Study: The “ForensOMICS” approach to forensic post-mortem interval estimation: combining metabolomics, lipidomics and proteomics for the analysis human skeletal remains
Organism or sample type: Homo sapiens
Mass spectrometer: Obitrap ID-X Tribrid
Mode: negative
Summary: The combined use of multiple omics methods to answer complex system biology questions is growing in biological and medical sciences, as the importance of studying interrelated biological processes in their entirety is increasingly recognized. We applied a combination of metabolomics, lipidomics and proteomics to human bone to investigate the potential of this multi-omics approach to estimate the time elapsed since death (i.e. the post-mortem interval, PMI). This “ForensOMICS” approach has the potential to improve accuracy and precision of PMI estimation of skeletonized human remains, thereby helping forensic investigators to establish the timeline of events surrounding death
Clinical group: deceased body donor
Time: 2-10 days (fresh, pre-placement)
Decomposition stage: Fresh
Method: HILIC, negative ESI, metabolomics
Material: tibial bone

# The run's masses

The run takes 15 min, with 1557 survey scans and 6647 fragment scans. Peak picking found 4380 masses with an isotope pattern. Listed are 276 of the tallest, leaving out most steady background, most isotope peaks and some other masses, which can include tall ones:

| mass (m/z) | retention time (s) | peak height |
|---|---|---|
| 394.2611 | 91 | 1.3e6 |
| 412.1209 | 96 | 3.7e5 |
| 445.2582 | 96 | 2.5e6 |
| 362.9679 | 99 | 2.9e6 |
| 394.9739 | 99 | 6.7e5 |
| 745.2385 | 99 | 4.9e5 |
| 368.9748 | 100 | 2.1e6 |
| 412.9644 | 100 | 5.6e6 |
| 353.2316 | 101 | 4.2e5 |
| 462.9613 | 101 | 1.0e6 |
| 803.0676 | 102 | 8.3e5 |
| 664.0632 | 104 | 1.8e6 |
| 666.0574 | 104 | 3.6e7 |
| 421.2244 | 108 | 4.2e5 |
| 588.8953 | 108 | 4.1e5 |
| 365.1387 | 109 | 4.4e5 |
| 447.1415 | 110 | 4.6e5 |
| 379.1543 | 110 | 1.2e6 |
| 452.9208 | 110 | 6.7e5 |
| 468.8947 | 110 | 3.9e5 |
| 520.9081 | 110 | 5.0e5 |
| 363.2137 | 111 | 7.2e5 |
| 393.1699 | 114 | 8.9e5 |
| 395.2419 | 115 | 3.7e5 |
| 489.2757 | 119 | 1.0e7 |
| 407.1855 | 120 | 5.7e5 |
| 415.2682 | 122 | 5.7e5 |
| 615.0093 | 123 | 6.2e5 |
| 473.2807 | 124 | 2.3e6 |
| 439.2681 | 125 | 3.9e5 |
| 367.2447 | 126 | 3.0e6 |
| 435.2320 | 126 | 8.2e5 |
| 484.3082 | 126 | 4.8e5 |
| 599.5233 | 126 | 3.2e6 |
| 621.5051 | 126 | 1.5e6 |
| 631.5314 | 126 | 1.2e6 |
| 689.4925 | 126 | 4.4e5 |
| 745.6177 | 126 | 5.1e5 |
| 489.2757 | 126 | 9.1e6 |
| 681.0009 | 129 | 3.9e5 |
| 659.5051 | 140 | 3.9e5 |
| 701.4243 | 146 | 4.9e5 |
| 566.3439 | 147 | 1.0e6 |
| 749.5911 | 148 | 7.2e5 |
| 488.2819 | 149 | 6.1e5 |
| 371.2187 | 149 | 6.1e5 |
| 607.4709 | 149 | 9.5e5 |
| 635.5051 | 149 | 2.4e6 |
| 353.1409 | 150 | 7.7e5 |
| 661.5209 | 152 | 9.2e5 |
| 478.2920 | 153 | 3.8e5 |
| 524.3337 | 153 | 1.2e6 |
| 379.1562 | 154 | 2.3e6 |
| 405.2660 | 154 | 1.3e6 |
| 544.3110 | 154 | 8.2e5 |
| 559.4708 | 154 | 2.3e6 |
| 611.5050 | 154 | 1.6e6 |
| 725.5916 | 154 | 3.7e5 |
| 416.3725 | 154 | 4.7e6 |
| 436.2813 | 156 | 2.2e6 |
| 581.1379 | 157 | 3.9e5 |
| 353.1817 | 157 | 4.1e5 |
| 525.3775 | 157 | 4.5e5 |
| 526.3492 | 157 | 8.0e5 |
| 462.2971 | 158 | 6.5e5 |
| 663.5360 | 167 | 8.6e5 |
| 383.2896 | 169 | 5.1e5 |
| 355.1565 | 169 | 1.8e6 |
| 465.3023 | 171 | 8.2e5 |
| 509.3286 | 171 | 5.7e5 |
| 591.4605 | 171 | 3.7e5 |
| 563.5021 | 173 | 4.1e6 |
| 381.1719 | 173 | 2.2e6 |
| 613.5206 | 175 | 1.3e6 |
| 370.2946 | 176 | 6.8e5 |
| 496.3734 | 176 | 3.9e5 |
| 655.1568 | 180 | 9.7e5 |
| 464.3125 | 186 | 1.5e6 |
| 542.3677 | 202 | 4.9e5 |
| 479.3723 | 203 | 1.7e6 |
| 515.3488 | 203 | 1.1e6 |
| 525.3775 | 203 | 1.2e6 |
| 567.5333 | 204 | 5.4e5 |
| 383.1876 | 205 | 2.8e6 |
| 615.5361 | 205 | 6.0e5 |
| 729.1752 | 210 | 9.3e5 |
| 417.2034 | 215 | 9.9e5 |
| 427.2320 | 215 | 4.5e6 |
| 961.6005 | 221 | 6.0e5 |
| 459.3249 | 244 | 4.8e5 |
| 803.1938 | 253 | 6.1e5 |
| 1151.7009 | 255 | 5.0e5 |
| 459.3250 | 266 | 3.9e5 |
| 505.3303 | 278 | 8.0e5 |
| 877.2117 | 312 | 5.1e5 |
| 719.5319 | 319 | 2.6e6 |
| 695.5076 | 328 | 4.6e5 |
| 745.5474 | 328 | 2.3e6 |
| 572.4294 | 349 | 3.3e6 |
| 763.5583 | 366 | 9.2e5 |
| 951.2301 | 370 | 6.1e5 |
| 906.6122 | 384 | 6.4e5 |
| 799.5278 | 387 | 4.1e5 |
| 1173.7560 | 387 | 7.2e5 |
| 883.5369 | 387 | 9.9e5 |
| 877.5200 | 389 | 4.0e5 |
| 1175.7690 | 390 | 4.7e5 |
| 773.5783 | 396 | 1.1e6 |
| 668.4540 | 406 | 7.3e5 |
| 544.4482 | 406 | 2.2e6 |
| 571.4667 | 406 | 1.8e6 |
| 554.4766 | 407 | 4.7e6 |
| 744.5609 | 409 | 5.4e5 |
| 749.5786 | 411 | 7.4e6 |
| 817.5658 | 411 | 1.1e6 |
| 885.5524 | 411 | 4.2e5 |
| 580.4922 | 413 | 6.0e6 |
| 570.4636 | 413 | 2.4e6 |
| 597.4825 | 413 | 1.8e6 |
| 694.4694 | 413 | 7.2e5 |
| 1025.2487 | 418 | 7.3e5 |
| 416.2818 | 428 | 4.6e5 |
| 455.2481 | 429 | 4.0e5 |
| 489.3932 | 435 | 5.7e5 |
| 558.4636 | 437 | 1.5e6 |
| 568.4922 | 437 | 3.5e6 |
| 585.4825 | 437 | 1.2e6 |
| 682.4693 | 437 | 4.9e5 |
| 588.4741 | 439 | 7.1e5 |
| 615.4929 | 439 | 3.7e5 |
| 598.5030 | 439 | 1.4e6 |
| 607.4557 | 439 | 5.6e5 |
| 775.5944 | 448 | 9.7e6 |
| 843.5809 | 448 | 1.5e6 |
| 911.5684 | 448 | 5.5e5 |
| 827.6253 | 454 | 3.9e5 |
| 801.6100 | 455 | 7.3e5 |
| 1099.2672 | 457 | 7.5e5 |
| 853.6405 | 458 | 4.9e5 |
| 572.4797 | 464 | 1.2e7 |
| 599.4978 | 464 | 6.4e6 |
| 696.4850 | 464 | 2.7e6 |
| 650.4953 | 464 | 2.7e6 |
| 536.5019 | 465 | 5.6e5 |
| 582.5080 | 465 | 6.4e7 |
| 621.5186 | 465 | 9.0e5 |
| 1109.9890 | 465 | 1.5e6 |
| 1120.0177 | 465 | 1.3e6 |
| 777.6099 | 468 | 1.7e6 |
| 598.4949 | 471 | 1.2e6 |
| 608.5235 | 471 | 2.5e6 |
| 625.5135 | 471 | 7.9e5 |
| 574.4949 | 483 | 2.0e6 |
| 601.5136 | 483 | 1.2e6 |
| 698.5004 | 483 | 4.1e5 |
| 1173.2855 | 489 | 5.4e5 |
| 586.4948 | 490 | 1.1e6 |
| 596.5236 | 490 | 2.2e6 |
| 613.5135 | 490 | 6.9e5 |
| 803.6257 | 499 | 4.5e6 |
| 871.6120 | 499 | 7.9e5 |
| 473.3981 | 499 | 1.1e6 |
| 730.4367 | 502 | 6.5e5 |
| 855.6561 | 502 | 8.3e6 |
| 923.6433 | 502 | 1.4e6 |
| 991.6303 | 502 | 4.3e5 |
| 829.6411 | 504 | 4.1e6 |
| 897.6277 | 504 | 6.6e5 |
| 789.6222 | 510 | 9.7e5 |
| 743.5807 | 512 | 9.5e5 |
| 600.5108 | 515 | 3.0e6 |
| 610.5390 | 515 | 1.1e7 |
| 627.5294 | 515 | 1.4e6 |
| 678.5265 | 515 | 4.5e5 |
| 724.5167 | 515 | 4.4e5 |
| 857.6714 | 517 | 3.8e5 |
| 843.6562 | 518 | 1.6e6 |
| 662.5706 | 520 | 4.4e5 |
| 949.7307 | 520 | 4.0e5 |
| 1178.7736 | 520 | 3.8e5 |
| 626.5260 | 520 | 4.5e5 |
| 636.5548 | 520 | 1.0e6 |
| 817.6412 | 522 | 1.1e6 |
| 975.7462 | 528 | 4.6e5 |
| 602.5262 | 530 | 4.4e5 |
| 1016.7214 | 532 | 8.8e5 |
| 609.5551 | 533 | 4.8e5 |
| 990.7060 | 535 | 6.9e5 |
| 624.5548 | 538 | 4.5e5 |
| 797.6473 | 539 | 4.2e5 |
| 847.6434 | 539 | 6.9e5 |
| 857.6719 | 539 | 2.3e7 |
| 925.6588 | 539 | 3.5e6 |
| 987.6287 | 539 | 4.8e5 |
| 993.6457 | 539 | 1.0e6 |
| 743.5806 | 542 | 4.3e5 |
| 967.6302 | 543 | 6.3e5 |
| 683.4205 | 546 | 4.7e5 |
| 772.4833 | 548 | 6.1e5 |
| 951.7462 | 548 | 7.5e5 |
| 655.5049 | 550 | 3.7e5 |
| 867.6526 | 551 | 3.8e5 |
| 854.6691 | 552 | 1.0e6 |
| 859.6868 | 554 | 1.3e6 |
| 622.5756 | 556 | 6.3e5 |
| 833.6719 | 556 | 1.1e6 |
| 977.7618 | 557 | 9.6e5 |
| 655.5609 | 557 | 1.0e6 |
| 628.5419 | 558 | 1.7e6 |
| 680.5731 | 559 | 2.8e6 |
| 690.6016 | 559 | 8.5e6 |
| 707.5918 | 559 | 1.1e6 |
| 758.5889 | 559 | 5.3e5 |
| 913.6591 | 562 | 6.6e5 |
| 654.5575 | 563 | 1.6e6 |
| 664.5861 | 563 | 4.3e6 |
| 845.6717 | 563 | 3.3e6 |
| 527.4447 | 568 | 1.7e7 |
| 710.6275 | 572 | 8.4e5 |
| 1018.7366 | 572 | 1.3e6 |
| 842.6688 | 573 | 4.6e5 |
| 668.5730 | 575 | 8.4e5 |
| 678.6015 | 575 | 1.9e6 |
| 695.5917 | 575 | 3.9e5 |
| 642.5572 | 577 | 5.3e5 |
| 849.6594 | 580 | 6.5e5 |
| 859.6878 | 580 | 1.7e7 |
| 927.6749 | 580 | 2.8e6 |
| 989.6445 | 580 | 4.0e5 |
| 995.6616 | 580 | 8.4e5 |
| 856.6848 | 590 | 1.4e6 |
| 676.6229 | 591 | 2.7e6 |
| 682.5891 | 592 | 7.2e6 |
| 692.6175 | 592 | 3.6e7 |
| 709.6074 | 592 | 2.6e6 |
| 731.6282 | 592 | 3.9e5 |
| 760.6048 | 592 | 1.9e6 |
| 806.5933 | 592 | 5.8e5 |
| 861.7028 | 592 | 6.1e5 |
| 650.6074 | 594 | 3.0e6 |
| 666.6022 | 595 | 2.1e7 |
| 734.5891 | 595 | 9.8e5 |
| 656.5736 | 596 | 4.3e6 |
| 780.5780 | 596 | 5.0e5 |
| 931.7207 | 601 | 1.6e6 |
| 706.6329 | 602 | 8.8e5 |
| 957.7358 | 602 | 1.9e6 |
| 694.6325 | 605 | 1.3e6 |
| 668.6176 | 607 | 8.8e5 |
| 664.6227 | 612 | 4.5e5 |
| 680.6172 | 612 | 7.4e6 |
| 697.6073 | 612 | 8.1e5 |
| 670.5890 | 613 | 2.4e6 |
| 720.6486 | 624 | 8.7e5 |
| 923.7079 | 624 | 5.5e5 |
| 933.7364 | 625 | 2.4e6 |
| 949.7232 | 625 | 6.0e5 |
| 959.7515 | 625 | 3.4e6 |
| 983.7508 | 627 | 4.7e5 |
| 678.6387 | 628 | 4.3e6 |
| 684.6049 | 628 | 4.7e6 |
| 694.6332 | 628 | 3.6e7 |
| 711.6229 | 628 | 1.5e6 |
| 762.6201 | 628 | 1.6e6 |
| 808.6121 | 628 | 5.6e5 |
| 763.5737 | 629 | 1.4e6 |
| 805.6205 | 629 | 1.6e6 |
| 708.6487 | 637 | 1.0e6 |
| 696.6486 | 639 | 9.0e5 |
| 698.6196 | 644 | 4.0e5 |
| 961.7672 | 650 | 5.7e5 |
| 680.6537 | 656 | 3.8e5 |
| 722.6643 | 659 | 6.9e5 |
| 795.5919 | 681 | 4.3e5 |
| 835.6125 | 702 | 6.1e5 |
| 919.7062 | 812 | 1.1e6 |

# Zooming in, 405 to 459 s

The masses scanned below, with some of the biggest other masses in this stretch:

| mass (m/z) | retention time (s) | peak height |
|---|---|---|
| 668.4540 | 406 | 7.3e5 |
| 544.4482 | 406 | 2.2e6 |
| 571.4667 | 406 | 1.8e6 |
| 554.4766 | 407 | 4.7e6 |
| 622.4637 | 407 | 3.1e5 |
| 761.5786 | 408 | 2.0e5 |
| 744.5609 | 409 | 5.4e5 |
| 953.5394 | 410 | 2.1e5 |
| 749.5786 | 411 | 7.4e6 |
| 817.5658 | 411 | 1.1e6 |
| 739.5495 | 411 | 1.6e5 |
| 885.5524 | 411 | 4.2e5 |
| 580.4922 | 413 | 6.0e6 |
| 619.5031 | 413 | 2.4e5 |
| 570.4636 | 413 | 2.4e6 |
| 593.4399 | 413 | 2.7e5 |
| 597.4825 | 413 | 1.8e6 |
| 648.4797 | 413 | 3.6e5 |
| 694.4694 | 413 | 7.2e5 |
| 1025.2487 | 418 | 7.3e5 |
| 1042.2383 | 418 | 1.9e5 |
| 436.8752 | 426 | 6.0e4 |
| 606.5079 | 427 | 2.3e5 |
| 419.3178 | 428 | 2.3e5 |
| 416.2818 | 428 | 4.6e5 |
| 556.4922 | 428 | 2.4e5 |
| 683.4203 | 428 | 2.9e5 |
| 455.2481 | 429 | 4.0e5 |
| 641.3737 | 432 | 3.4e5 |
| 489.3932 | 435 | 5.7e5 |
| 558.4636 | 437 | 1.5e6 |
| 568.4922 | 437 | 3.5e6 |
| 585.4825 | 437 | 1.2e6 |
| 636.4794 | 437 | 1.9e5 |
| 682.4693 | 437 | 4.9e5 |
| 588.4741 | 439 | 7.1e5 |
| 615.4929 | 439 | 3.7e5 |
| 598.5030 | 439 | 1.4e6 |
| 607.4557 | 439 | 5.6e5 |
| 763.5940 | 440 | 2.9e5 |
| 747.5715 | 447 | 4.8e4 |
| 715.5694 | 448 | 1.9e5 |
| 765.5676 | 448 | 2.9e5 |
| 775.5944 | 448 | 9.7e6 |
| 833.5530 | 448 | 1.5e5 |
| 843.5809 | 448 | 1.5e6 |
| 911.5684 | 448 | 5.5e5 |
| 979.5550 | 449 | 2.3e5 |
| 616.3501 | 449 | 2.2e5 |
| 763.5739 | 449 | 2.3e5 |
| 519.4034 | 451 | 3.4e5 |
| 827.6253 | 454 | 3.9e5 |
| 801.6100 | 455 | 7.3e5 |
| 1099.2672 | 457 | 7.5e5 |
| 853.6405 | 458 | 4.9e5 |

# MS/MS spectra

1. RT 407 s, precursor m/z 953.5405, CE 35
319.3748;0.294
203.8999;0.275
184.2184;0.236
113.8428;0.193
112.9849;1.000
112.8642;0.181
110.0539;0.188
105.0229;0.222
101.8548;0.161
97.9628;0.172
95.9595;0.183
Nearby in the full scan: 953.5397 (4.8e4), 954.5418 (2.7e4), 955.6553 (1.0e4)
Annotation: Tentative composition C48H83NaO15P-. Another ion of the same compound would help confirm this. Some main peaks are unassigned, so the spectrum may be mixed.

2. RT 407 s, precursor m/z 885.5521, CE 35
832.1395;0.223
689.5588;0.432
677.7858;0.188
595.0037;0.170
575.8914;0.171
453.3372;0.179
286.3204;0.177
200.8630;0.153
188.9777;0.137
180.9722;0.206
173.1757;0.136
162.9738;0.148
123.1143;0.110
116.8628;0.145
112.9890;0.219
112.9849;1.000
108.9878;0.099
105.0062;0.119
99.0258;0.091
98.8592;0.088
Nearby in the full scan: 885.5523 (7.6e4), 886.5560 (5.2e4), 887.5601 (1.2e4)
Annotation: Tentative composition C47H82O13P-. A better scan would help confirm this. Some main peaks are unassigned, so the spectrum may be mixed.

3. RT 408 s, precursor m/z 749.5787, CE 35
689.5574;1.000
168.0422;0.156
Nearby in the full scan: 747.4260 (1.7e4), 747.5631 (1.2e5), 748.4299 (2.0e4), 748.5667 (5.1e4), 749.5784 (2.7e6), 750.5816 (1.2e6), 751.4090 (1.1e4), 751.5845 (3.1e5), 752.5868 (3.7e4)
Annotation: Probably SM 34:0;O2, C39H81N2O6P, as [M+HCOO]-.
Assigned peaks: 168.0422: C4H11NO4P- | 689.5574: C38H78N2O6P- loss of C2H4O2

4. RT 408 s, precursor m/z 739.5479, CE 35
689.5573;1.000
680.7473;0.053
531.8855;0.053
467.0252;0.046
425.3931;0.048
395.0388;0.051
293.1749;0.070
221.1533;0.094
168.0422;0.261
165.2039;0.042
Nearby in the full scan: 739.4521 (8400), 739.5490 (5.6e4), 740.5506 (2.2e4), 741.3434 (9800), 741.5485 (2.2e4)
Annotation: Comes out with scan 3, and together they fit one molecule, C39H81N2O6P, as [M+HCOO]- there and [M+Cl]- here. Going by this scan only: Ranked ion formulas (unconfirmed): C39H81ClN2O6P- 0.19.

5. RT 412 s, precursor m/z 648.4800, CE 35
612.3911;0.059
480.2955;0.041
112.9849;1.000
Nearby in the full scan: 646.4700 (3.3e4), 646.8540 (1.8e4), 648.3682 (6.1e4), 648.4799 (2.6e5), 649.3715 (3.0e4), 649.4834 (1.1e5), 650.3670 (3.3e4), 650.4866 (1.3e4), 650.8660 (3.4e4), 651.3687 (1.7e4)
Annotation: The ion is C36H67NNaO7-. Another ion of the same compound would help confirm this.
Assigned peaks: 112.9849: C2H2NaO4- | 480.2955: C24H43NNaO7- loss of C12H24

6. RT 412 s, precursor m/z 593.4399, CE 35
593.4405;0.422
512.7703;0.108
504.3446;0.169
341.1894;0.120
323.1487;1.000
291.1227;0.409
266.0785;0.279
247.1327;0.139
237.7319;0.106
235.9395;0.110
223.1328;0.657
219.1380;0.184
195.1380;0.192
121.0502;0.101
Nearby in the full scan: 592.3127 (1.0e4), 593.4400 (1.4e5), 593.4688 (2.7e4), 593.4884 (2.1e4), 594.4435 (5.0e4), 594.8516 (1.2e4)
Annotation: Likely formula C35H62O7 ([M-H]-, ion C35H61O7-).
Assigned peaks: 121.0502: C4H9O4- | 195.1380: C12H19O2- | 219.1380: C14H19O2- | 223.1328: C13H19O3- | 247.1327: C15H19O3- | 291.1227: C16H19O5- | 323.1487: C17H23O6- | 593.4405: precursor

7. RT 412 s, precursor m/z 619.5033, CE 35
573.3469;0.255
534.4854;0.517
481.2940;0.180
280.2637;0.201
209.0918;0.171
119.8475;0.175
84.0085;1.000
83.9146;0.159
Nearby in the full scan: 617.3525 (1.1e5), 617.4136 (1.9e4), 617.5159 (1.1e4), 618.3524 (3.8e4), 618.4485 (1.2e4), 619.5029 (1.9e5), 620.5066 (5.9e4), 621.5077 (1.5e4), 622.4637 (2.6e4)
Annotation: Ranked ion formulas (unconfirmed): C37H67N2O5- 0.20.

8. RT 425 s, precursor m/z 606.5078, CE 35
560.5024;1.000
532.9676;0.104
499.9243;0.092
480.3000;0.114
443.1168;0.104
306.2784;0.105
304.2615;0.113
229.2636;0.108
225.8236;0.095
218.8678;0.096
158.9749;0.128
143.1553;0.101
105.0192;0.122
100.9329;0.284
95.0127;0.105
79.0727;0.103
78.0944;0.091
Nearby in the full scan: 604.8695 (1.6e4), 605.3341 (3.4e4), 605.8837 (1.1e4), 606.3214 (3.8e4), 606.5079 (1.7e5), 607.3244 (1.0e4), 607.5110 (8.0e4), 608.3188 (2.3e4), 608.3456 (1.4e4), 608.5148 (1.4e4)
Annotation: The ion is C37H68NO5-.
Assigned peaks: 95.0127: C5H3O2- | 105.0192: C3H5O4- | 304.2615: C20H34NO- | 306.2784: C20H36NO- | 560.5024: C36H66NO3- loss of CH2O2

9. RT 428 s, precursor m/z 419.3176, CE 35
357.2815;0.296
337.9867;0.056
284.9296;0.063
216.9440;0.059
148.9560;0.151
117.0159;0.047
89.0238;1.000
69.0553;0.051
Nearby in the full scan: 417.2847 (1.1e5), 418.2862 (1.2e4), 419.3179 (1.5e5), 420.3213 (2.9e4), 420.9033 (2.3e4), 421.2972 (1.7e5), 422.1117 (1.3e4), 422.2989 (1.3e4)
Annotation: Ranked ion formulas (unconfirmed): C26H43O4- 0.63. The first would be C26H44O4 as [M-H]-. Under C26H43O4-: fragments: 357.2815 C24H37O2-, 89.0238 C3H5O3-.

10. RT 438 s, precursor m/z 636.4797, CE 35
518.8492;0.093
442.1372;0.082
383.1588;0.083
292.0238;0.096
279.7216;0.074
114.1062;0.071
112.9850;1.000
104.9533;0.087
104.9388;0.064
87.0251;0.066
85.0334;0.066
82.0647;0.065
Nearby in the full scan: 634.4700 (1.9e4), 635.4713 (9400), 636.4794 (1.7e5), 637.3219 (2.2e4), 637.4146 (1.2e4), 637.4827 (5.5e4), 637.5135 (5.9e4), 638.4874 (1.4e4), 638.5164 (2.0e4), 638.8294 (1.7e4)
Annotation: The ion is C35H67NNaO7-. Another ion of the same compound would help confirm this.
Assigned peaks: 112.9850: C2H2NaO4-

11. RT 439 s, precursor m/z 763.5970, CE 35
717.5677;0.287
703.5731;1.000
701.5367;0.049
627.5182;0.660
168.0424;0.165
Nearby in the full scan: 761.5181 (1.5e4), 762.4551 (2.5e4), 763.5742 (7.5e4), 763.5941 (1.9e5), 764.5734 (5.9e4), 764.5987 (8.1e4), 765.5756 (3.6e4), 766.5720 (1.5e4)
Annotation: SM 35:0;O2, C40H83N2O6P, [M+HCOO]-; sphingomyelin by its class-specific fragments.
Assigned peaks: 168.0424: C4H11NO4P- | 703.5731: C39H80N2O6P- loss of C2H4O2

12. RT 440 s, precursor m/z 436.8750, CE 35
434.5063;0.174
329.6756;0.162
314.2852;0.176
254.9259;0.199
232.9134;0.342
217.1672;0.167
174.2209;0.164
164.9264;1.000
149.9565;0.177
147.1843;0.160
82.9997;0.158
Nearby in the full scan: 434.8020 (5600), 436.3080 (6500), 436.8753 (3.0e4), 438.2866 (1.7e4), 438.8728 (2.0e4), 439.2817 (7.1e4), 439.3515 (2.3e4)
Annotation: Reads as inorganic or metal-containing ion.

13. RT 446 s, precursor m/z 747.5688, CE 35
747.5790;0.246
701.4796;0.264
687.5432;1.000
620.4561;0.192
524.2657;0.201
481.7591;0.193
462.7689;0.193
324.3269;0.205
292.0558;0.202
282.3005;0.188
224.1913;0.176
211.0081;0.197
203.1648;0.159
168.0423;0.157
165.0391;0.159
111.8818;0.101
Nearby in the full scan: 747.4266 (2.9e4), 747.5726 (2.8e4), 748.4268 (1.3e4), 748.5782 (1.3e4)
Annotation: Tentative composition C45H79O8-. A better scan would help confirm this. Some main peaks are unassigned, so the spectrum may be mixed. The spectrum may be mixed.

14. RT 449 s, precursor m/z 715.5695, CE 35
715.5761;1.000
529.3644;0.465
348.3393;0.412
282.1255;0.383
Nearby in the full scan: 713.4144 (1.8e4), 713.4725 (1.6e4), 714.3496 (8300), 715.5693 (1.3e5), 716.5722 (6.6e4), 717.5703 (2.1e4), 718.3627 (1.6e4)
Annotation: The ion is C40H80N2O6P-. Another ion of the same compound would help confirm this.
Assigned peaks: 529.3644: C29H54O6P- loss of C11H26N2 | 715.5761: precursor

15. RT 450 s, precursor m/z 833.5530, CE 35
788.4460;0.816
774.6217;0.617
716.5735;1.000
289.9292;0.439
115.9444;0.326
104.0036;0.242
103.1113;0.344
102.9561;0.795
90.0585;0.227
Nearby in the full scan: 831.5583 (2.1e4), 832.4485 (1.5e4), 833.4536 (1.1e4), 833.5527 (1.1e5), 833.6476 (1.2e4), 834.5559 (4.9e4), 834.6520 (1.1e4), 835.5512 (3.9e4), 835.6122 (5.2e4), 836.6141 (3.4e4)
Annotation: Tentative composition C44H82O12P-.

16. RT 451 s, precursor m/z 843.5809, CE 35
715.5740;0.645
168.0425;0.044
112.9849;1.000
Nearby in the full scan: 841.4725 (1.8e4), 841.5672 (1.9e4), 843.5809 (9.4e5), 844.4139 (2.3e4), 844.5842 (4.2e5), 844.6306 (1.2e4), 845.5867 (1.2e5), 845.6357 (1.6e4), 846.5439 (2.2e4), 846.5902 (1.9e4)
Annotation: The ion is C43H85N2NaO10P-. Another ion of the same compound would help confirm this.
Assigned peaks: 112.9849: C2H2NaO4-

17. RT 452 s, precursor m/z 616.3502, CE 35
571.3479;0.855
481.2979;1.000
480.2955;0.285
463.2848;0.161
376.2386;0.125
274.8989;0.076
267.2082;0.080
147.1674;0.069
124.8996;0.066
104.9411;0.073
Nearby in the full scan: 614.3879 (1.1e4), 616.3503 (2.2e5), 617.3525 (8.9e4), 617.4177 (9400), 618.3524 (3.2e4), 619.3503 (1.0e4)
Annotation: Ranked ion formulas (unconfirmed): C34H50NO9- 0.32.

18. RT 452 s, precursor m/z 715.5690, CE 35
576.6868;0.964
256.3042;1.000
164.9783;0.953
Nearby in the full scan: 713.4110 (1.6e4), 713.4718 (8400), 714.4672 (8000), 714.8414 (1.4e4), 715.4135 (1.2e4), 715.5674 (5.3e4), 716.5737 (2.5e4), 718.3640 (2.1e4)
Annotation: The ion is C40H80N2O6P-. Another ion of the same compound would help confirm this. Some main peaks are unassigned, so the spectrum may be mixed.

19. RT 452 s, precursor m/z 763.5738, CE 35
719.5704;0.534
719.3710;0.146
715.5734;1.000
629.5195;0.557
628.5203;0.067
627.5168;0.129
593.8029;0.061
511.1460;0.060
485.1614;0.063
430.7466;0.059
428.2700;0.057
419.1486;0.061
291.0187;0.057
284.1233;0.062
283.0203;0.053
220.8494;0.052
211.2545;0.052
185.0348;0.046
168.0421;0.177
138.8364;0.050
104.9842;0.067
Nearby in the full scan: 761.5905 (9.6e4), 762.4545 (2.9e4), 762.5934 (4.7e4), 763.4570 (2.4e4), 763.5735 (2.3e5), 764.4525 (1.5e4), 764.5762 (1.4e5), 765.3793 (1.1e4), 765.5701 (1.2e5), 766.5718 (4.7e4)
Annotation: Tentative composition C45H79O9-. Another ion of the same compound would help confirm this.

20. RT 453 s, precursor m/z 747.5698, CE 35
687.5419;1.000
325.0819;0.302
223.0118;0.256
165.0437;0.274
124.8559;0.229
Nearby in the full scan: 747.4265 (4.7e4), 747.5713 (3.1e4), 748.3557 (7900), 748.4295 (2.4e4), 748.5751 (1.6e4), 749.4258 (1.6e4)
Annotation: Tentative composition C45H79O8-. A better scan would help confirm this. Some main peaks are unassigned, so the spectrum may be mixed. The spectrum may be mixed.

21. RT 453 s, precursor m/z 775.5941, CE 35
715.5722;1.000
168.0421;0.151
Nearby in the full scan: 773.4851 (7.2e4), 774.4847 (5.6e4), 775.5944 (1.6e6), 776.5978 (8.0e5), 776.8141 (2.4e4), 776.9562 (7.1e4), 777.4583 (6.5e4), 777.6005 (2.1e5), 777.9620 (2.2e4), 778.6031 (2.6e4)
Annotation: Lipid SM 36:1;O2 (C41H83N2O6P, [M+HCOO]-); chains and positions are not fixed.
Assigned peaks: 168.0421: C4H11NO4P- | 715.5722: C40H80N2O6P- loss of C2H4O2

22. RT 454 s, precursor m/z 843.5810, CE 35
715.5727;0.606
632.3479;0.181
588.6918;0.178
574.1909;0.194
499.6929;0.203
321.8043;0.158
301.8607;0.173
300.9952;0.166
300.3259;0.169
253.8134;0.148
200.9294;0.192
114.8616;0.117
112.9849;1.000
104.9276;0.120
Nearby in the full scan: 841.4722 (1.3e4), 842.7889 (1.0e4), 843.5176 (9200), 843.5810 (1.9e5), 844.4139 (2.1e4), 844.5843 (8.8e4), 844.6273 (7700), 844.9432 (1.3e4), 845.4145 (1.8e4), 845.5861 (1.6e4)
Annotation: Comes out with scan 21, and the two masses fit one molecule, C41H83N2O6P, as [M+HCOO]- there and [M+HCOO+HCOONa]- here. That would make the ion C43H85N2NaO10P-.
Assigned peaks: 112.9849: C2H2NaO4- | 300.3259: C19H42NO- | 632.3479: C29H56NNaO10P-

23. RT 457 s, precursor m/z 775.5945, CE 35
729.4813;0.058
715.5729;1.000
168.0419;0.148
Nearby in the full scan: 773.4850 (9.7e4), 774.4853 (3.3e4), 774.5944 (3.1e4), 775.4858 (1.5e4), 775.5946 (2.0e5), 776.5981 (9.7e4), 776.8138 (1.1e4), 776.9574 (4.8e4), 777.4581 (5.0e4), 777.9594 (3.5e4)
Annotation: Fragments are those of a sphingomyelin. Mass fits SM 36:1;O2, C41H83N2O6P, as [M+HCOO]-.
Assigned peaks: 168.0419: C4H11NO4P- | 715.5729: C40H80N2O6P- loss of C2H4O2

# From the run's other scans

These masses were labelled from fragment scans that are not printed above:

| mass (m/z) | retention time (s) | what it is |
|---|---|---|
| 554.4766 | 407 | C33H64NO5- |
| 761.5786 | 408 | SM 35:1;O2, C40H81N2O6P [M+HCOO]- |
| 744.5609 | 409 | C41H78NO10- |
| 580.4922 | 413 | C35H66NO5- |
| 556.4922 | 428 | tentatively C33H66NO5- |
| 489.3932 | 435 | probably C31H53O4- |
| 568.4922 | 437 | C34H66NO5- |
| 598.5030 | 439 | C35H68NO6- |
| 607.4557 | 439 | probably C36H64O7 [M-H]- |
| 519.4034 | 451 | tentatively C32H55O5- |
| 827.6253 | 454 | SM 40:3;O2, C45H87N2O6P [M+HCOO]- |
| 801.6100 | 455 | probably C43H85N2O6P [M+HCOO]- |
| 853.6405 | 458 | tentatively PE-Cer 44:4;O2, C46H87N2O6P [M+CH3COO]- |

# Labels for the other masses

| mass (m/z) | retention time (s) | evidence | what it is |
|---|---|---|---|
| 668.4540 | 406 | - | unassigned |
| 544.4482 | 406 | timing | probably [M+Cl]- of the molecule that gives 554.4766 (C32H63NO3) |
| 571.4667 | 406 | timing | probably [M+NO3]- of the molecule that gives 554.4766 (C32H63NO3) |
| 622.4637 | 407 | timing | probably [M+HCOO+HCOONa]- of the molecule that gives 554.4766 (C32H63NO3) |
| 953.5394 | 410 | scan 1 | tentatively C48H83NaO15P- (the spectrum may be mixed) |
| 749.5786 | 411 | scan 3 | likely SM 34:0;O2, C39H81N2O6P [M+HCOO]- |
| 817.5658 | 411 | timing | probably [M+HCOO+HCOONa]- of the molecule that gives 749.5786 (likely SM 34:0;O2) |
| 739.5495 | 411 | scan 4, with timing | probably [M+Cl]- of the molecule that gives 749.5786 (likely SM 34:0;O2) |
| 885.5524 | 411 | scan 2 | tentatively C47H82O13P- (the spectrum may be mixed) |
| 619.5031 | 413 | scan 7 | unassigned |
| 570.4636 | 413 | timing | probably [M+Cl]- of the molecule that gives 580.4922 (C34H65NO3) |
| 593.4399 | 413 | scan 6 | probably C35H62O7 [M-H]- |
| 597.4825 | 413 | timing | probably [M+NO3]- of the molecule that gives 580.4922 (C34H65NO3) |
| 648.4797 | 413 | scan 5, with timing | probably [M+HCOO+HCOONa]- of the molecule that gives 580.4922 (C34H65NO3) |
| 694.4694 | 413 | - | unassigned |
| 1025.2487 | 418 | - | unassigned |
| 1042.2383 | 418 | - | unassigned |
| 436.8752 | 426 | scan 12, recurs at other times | probably an inorganic or metal-containing ion (perhaps background, or a peak's tail) |
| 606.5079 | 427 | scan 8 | C37H68NO5- |
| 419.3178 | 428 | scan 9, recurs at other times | unassigned (perhaps background, or a peak's tail) |
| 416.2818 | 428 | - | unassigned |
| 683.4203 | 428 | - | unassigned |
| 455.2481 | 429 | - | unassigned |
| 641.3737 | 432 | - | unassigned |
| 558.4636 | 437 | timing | probably [M+Cl]- of the molecule that gives 568.4922 (C33H65NO3) |
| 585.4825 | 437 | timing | probably [M+NO3]- of the molecule that gives 568.4922 (C33H65NO3) |
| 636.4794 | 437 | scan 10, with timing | probably [M+HCOO+HCOONa]- of the molecule that gives 568.4922 (C33H65NO3) |
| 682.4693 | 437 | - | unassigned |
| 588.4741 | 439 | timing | probably [M+Cl]- of the molecule that gives 598.5030 (C34H67NO4) |
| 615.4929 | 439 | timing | probably [M+NO3]- of the molecule that gives 598.5030 (C34H67NO4) |
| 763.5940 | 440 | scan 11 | SM 35:0;O2, C40H83N2O6P [M+HCOO]- |
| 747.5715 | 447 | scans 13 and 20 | tentatively C45H79O8- (the spectrum may be mixed) |
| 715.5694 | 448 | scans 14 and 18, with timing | C40H80N2O6P-, probably an in-source fragment of the molecule that gives 775.5944 (SM 36:1;O2) |
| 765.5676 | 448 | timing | probably [M+Cl]- of the molecule that gives 775.5944 (SM 36:1;O2) |
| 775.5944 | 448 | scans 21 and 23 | SM 36:1;O2, C41H83N2O6P [M+HCOO]- |
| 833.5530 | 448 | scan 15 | tentatively C44H82O12P- |
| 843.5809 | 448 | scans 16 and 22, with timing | probably [M+HCOO+HCOONa]- of the molecule that gives 775.5944 (SM 36:1;O2) |
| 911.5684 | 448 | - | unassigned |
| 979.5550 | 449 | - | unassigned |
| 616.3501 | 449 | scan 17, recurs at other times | unassigned (perhaps background, or a peak's tail) |
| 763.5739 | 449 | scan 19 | tentatively C45H79O9- |
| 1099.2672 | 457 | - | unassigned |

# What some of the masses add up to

- At 407 s, 4 masses probably come from one molecule, C32H63NO3: 554.4766 [M+HCOO]-, 544.4482 [M+Cl]-, 571.4667 [M+NO3]- and 622.4637 [M+HCOO+HCOONa]-.
- At 411 s, 3 masses probably come from one molecule, likely SM 34:0;O2 (C39H81N2O6P): 749.5786 [M+HCOO]-, 739.5495 [M+Cl]- and 817.5658 [M+HCOO+HCOONa]-.
- At 413 s, 4 masses probably come from one molecule, C34H65NO3: 580.4922 [M+HCOO]-, 570.4636 [M+Cl]-, 597.4825 [M+NO3]- and 648.4797 [M+HCOO+HCOONa]-.
- At 437 s, 4 masses probably come from one molecule, C33H65NO3: 568.4922 [M+HCOO]-, 558.4636 [M+Cl]-, 585.4825 [M+NO3]- and 636.4794 [M+HCOO+HCOONa]-.
- At 439 s, 3 masses probably come from one molecule, C34H67NO4: 598.5030 [M+HCOO]-, 588.4741 [M+Cl]- and 615.4929 [M+NO3]-.
- At 448 s, 4 masses probably come from one molecule, SM 36:1;O2 (C41H83N2O6P): 775.5944 [M+HCOO]-, 765.5676 [M+Cl]-, 843.5809 [M+HCOO+HCOONa]- and 715.5694 fragment.